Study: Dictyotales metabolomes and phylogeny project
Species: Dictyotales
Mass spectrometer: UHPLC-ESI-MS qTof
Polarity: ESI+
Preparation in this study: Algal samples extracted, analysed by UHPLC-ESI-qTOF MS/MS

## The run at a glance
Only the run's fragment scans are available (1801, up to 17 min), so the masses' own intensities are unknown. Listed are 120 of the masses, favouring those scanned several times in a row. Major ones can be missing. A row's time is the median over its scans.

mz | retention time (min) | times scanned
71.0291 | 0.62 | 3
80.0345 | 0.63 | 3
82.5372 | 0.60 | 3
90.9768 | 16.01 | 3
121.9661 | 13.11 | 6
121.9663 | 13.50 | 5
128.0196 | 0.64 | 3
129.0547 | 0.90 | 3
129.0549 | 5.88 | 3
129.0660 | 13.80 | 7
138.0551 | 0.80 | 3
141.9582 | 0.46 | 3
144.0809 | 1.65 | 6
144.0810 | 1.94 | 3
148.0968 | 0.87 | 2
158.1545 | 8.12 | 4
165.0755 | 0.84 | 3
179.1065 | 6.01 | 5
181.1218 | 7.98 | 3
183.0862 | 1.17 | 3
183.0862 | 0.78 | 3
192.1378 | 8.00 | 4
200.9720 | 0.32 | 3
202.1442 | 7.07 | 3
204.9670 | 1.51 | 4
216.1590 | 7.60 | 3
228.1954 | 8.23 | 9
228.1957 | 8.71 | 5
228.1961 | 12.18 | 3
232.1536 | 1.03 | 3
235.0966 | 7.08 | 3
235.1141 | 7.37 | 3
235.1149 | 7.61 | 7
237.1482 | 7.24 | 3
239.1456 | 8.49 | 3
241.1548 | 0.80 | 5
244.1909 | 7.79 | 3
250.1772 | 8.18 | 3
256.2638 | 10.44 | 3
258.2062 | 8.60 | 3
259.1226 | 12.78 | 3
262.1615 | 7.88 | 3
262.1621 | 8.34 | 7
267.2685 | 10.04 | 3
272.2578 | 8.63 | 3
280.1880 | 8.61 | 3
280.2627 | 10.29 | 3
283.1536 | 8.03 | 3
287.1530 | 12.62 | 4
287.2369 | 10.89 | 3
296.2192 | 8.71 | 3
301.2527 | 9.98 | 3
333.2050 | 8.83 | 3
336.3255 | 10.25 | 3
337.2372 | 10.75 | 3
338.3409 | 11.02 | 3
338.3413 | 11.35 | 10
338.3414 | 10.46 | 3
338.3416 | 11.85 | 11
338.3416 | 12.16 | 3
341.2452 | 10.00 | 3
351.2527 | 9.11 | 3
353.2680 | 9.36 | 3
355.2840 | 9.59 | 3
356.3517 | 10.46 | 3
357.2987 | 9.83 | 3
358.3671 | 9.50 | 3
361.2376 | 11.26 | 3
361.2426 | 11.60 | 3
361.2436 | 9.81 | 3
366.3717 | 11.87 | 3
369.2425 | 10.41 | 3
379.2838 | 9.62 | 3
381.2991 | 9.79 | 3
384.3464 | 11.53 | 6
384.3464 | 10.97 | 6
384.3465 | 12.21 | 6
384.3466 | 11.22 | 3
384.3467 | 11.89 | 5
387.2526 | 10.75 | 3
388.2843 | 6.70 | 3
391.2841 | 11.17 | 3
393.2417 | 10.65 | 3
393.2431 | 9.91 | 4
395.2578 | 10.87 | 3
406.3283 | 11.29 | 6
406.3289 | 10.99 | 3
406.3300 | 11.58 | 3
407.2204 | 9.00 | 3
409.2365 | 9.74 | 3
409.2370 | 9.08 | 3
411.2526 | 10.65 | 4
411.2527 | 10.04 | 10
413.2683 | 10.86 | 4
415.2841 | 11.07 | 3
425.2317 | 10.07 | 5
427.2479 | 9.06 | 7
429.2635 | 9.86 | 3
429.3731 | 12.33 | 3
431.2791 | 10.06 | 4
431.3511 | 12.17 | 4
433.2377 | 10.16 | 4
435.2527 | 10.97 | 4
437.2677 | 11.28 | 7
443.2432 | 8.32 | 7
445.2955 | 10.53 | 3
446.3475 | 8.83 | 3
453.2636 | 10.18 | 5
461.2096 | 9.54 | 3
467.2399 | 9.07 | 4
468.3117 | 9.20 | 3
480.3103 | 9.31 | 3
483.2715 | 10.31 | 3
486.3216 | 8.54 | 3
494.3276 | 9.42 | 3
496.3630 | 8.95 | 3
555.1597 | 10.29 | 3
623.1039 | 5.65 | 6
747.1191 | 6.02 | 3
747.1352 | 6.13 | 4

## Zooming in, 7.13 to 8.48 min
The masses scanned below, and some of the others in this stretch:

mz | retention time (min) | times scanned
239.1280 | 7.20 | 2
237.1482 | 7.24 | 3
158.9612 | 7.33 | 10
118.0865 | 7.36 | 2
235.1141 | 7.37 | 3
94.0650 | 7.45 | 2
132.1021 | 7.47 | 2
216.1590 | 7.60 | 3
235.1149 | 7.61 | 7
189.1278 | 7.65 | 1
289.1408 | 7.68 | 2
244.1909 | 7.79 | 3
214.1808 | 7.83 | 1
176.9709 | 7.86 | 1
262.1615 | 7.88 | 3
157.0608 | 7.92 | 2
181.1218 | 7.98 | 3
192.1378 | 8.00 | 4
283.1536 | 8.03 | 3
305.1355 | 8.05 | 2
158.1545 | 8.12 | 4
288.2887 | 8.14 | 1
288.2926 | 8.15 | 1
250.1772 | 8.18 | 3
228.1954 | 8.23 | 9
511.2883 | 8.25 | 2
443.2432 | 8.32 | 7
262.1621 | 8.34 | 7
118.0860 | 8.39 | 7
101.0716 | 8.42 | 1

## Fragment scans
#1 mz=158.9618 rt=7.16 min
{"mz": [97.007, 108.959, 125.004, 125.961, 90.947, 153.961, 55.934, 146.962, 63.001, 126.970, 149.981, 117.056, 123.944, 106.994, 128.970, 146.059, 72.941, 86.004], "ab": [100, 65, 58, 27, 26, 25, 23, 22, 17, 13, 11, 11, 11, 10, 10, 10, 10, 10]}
Reads as salt cluster ion.

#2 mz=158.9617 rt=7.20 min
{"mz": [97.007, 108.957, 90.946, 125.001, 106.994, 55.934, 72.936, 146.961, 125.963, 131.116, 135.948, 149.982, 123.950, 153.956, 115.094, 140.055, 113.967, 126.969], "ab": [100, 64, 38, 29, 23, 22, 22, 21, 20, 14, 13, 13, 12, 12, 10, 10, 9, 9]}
Reads as salt cluster ion.

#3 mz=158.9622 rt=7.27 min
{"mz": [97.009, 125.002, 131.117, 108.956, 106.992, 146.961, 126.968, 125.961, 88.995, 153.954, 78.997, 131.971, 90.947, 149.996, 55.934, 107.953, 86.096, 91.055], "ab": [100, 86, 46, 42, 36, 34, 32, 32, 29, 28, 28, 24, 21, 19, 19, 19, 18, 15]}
Reads as salt cluster ion.

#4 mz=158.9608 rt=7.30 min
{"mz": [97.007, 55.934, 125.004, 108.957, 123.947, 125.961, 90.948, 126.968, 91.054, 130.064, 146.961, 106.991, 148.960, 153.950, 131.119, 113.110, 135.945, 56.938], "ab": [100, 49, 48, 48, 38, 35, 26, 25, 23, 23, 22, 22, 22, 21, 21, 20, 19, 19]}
Reads as inorganic or metal-containing ion.

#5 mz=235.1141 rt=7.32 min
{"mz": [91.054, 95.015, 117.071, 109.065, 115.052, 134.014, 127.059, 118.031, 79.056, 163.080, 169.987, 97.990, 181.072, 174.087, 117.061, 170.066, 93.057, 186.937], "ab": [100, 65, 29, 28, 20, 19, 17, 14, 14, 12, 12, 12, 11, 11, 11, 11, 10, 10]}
Tentative composition C14H19OS+. Much of the strong signal is not assigned to this ion.

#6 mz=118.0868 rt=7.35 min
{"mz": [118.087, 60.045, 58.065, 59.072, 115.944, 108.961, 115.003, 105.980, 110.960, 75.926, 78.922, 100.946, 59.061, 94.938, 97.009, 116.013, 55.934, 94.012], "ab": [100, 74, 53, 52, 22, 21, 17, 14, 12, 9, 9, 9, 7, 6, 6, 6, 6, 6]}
Precursor loses C2H4O2 to 58.065. Low-mass fragments fit 60.045 C2H6NO+, 58.065 C3H8N+. Formula: undetermined. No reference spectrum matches.

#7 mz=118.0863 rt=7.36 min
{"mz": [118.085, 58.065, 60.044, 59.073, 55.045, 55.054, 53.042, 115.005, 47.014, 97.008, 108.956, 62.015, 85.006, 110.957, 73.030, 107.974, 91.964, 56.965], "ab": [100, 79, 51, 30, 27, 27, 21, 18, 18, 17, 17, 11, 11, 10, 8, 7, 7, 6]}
Ion formula C5H12NO2+; adduct and structure open.
Fragment ions:
118.085 = C5H12NO2+ precursor
60.044 = C2H6NO+ loss of C3H6O
58.065 = C3H8N+ loss of C2H4O2
55.054 = C4H7+ loss of CH5NO2

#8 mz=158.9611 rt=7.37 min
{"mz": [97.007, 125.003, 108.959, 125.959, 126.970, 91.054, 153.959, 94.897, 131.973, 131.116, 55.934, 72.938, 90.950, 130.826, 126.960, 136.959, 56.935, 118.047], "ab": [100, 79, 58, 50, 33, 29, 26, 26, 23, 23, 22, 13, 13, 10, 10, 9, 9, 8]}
Reads as inorganic or metal-containing ion.

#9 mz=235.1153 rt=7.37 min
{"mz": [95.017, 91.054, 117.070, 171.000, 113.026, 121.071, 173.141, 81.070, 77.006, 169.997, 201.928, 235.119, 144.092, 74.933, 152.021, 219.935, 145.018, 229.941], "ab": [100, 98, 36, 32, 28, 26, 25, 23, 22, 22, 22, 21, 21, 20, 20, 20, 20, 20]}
Low-mass fragments fit 117.070 C9H9+, 91.054 C7H7+, 81.070 C6H9+. Formula: undetermined. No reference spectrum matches.

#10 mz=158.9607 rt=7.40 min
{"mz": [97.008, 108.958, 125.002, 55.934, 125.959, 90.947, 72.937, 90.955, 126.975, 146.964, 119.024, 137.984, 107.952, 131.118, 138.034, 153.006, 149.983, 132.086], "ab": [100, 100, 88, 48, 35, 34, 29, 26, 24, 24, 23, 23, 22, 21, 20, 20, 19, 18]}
Reads as inorganic or metal-containing ion.

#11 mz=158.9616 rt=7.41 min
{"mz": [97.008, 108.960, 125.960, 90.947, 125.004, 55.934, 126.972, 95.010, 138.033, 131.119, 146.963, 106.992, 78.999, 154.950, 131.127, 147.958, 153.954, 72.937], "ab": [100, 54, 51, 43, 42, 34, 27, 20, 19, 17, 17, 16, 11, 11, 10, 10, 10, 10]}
Reads as salt cluster ion.

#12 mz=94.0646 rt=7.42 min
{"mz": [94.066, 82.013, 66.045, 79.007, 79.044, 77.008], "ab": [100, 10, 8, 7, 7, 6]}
Tentative composition C6H8N+.

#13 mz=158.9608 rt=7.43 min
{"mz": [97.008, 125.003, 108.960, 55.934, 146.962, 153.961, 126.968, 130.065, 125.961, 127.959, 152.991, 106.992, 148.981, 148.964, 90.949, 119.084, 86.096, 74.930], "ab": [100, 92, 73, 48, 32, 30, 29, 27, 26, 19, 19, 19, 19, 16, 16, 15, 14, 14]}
Reads as inorganic or metal-containing ion. This scan alone may not settle the call.

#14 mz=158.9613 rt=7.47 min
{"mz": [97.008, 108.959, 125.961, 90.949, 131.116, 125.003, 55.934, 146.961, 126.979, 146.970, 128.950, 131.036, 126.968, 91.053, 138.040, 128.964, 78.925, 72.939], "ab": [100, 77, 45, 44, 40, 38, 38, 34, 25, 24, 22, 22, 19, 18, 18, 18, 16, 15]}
Reads as salt cluster ion. This scan alone may not settle the call.

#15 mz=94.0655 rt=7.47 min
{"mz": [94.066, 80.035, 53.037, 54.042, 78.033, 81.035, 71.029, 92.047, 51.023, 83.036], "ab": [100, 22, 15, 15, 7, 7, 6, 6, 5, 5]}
Low-mass fragments fit 78.033 C5H4N+, 51.023 C4H3+. Formula: undetermined. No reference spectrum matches.

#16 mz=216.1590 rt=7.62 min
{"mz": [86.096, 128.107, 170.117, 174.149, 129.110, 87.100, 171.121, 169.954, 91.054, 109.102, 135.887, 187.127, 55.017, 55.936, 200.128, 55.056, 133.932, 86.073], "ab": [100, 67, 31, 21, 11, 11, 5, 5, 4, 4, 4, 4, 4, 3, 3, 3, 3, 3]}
Formula C11H21NO3, ion [M+H]+. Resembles Ethyl 3-(N-butylacetamido)propionate (CCCCN(CCC(=O)OCC)C(C)=O) but not peak for peak; possibly an isomer.
Fragment ions:
174.149 = C9H20NO2+ loss of C2H2O
170.117 = C9H16NO2+ loss of C2H6O
128.107 = C7H14NO+ loss of C4H8O2
86.096 = C5H12N+

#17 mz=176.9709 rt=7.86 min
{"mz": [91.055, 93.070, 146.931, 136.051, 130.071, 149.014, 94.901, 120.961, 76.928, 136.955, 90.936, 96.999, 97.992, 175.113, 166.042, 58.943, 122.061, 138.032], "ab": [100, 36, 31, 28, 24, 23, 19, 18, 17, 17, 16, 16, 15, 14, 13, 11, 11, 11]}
Formula: undetermined. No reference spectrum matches.

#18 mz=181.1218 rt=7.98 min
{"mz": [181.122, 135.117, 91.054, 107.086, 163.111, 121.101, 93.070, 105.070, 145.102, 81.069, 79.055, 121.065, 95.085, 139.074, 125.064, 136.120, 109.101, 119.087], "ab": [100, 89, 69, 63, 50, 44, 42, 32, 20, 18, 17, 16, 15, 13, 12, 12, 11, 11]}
Likely formula C11H16O2 ([M+H]+, ion C11H17O2+).
Fragment ions:
181.122 = C11H17O2+ precursor
145.102 = C11H13+ loss of 2 H2O
135.117 = C10H15+ loss of CH2O2
121.101 = C9H13+ loss of C2H4O2
121.065 = C8H9O+ loss of C3H8O
109.101 = C8H13+ loss of C3H4O2
107.086 = C8H11+ loss of C3H6O2
105.070 = C8H9+ loss of C3H8O2
95.085 = C7H11+ loss of C4H6O2
93.070 = C7H9+ loss of C4H8O2
91.054 = C7H7+ loss of C4H10O2
81.069 = C6H9+
Ranked candidates for C11H16O2 [M+H]+:
14% Dihydroactinidiolide, CC1(C)CCCC2(C)OC(=O)C=C12
86% none of these

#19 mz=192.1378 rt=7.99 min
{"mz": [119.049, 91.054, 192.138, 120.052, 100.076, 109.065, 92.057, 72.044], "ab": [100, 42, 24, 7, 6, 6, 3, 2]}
C12H17NO, seen as [M+H]+. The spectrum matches DEET, CCN(CC)C(=O)c1cccc(C)c1 (MSI level 2).
Fragment ions:
192.138 = C12H18NO+ precursor
119.049 = C8H7O+ (*C(=O)c1cccc(C)c1)
109.065 = C7H9O+ loss of C5H9N
100.076 = C5H10NO+ (*C(=O)N(CC)CC)
91.054 = C7H7+ (*c1cccc(C)c1)
72.044 = C3H6NO+

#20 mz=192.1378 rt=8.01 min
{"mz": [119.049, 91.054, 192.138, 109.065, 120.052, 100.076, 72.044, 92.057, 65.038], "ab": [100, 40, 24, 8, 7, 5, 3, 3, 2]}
[M+H]+ of DEET (C12H17NO); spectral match. CCN(CC)C(=O)c1cccc(C)c1.
Fragment ions:
192.138 = C12H18NO+ precursor
119.049 = C8H7O+ (*C(=O)c1cccc(C)c1)
109.065 = C7H9O+ loss of C5H9N
100.076 = C5H10NO+ (*C(=O)N(CC)CC)
91.054 = C7H7+ (*c1cccc(C)c1)
72.044 = C3H6NO+

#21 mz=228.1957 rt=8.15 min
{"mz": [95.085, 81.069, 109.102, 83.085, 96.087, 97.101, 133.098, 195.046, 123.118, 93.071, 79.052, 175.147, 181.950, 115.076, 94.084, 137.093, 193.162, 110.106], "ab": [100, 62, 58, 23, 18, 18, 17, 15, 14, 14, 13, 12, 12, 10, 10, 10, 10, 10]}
Ion formula C13H26NO2+; adduct and structure open. Class: Carboxylic acids and derivatives.
Fragment ions:
115.076 = C6H11O2+
109.102 = C8H13+
97.101 = C7H13+
95.085 = C7H11+
83.085 = C6H11+
81.069 = C6H9+

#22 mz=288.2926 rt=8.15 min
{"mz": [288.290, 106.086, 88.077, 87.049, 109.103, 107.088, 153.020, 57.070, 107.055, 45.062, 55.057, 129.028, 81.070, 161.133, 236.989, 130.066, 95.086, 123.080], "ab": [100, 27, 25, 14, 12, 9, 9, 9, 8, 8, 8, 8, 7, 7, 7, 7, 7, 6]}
Low-mass fragments fit 81.070 C6H9+, 57.070 C4H9+. Formula: undetermined. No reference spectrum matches.

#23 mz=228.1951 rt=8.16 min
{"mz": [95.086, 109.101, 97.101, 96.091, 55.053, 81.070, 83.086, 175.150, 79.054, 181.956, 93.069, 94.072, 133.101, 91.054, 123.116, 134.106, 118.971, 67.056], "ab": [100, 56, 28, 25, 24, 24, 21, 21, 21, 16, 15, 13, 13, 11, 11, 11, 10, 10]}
Ion formula C13H26NO2+; adduct and structure open.
Fragment ions:
133.101 = C10H13+
123.116 = C9H15+
109.101 = C8H13+
97.101 = C7H13+
95.086 = C7H11+
93.069 = C7H9+
91.054 = C7H7+
83.086 = C6H11+
81.070 = C6H9+
79.054 = C6H7+
55.053 = C4H7+

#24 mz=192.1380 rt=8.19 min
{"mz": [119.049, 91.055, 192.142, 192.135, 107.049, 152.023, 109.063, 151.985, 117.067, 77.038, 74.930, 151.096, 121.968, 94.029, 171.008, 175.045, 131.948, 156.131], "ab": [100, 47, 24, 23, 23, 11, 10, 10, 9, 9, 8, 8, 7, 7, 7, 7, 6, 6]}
Ion formula C12H18NO+; adduct and structure open.
Fragment ions:
119.049 = C8H7O+ loss of C4H11N
107.049 = C7H7O+ loss of C5H11N
94.029 = C5H4NO+ loss of C7H14
91.055 = C7H7+
77.038 = C6H5+

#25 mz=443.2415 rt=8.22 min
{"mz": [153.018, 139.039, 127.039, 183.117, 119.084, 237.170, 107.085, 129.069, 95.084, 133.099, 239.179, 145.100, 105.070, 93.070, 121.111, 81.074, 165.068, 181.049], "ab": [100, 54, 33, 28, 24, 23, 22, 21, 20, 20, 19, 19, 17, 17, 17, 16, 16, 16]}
Ion formula C26H35O6+; adduct and structure open.
Fragment ions:
239.179 = C18H23+
237.170 = C11H25O5+
183.117 = C14H15+
181.049 = C9H9O4+
153.018 = C7H5O4+
139.039 = C7H7O3+
129.069 = C10H9+
127.039 = C6H7O3+
107.085 = C8H11+
105.070 = C8H9+
95.084 = C7H11+
93.070 = C7H9+
Ranked candidates for C26H34O6 [M+H]+:
26% Cinobufagin, CC(=O)OC1C(c2ccc(=O)oc2)C2(C)CCC3C(CCC4CC(O)CCC43C)C23OC13
74% none of these

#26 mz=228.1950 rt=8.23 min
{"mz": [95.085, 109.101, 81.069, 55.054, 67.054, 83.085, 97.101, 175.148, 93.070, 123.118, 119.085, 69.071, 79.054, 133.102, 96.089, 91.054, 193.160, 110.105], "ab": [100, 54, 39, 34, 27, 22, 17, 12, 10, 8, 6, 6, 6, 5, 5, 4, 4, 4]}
Ion formula C13H26NO2+; adduct and structure open.
Fragment ions:
193.160 = C13H21O+ loss of H2O + NH3
175.148 = C13H19+ loss of 2 H2O + NH3
133.102 = C10H13+
123.118 = C9H15+
119.085 = C9H11+
109.101 = C8H13+
97.101 = C7H13+
95.085 = C7H11+
93.070 = C7H9+
91.054 = C7H7+
83.085 = C6H11+
81.069 = C6H9+
79.054 = C6H7+
69.071 = C5H9+
67.054 = C5H7+
55.054 = C4H7+

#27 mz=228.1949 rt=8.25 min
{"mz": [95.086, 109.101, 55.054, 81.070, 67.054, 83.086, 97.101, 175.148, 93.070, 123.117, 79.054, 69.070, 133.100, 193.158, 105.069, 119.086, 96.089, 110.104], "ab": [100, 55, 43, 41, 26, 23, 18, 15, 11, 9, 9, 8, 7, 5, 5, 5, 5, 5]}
Ion formula C13H26NO2+; adduct and structure open.
Fragment ions:
193.158 = C13H21O+ loss of H2O + NH3
175.148 = C13H19+ loss of 2 H2O + NH3
123.117 = C9H15+
119.086 = C9H11+
109.101 = C8H13+
105.069 = C8H9+
97.101 = C7H13+
95.086 = C7H11+
93.070 = C7H9+
83.086 = C6H11+
81.070 = C6H9+
79.054 = C6H7+
69.070 = C5H9+
67.054 = C5H7+
55.054 = C4H7+

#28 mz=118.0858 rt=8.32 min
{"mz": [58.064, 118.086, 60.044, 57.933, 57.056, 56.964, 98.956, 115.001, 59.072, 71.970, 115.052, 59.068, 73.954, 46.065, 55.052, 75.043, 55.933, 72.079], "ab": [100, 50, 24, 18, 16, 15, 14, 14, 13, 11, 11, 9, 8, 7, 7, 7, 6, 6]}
Ion formula C5H12NO2+; adduct and structure open.
Fragment ions:
118.086 = C5H12NO2+ precursor
75.043 = C3H7O2+ loss of C2H5N
60.044 = C2H6NO+ loss of C3H6O
58.064 = C3H8N+ loss of C2H4O2
46.065 = C2H8N+ loss of C3H4O2

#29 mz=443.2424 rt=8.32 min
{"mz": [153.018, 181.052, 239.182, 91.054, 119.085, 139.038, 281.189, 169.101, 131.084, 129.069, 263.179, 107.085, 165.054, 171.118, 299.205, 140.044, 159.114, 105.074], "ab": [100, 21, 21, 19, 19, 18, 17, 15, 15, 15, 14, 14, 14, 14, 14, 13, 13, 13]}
Ion formula C26H35O6+; adduct and structure open.
Fragment ions:
281.189 = C20H25O+
263.179 = C20H23+
169.101 = C13H13+
165.054 = C9H9O3+
153.018 = C7H5O4+
129.069 = C10H9+
119.085 = C9H11+
107.085 = C8H11+
91.054 = C7H7+
Ranked candidates for C26H34O6 [M+H]+:
26% Cinobufagin, CC(=O)OC1C(c2ccc(=O)oc2)C2(C)CCC3C(CCC4CC(O)CCC43C)C23OC13
74% none of these

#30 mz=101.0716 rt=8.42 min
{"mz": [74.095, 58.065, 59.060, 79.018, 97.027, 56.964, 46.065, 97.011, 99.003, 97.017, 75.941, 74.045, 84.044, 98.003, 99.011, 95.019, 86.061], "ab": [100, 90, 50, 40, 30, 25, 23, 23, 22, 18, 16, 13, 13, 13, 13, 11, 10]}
Precursor loses HNCO to 58.065. Low-mass fragments fit 86.061 C4H8NO+, 84.044 C4H6NO+, 59.060 C2H7N2+, 58.065 C3H8N+, 46.065 C2H8N+. Formula: undetermined. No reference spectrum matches.

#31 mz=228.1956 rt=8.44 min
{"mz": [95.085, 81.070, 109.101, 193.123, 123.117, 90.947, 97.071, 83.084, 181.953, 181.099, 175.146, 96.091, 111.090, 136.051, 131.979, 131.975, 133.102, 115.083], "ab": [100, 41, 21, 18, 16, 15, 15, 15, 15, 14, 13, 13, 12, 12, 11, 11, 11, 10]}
Ion formula C13H26NO2+; adduct and structure open.
Fragment ions:
133.102 = C10H13+
123.117 = C9H15+
109.101 = C8H13+
95.085 = C7H11+
81.070 = C6H9+

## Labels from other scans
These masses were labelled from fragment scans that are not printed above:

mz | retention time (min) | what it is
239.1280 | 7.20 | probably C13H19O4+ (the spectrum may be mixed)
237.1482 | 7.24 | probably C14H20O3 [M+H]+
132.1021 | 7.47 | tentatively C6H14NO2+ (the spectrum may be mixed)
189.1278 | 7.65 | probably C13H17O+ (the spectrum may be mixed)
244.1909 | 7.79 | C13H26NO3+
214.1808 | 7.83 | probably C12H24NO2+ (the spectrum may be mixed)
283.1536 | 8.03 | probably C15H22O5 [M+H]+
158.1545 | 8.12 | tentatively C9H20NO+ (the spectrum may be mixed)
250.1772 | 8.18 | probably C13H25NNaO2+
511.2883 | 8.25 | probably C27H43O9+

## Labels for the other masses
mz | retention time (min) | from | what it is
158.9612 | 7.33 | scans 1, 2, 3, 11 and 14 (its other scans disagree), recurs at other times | probably a salt cluster ion (perhaps background, or a peak's tail)
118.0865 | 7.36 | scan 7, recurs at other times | C5H12NO2+ (perhaps background, or a peak's tail)
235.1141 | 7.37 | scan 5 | tentatively C14H19OS+ (the spectrum may be mixed)
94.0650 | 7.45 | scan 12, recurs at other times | tentatively C6H8N+ (perhaps background, or a peak's tail)
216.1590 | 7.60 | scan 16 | tentatively Ethyl 3-(N-butylacetamido)propionate or an isomer, C11H21NO3 [M+H]+
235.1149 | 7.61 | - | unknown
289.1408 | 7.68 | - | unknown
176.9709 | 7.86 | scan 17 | unknown
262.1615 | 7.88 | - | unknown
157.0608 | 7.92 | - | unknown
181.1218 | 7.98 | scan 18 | probably C11H16O2 [M+H]+
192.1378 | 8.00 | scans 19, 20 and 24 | putatively DEET, C12H17NO [M+H]+
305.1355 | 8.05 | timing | probably [M+Na]+ of the molecule that gives 283.1536 (C15H22O5)
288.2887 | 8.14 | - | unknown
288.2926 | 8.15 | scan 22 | unknown
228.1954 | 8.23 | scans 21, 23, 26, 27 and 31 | C13H26NO2+
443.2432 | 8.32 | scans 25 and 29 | C26H35O6+
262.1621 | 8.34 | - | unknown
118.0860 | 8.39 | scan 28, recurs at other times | C5H12NO2+ (perhaps background, or a peak's tail)
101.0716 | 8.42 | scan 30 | unknown

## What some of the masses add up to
- At 8.03 min, 2 masses probably come from one molecule, C15H22O5: 283.1536 [M+H]+ and 305.1355 [M+Na]+.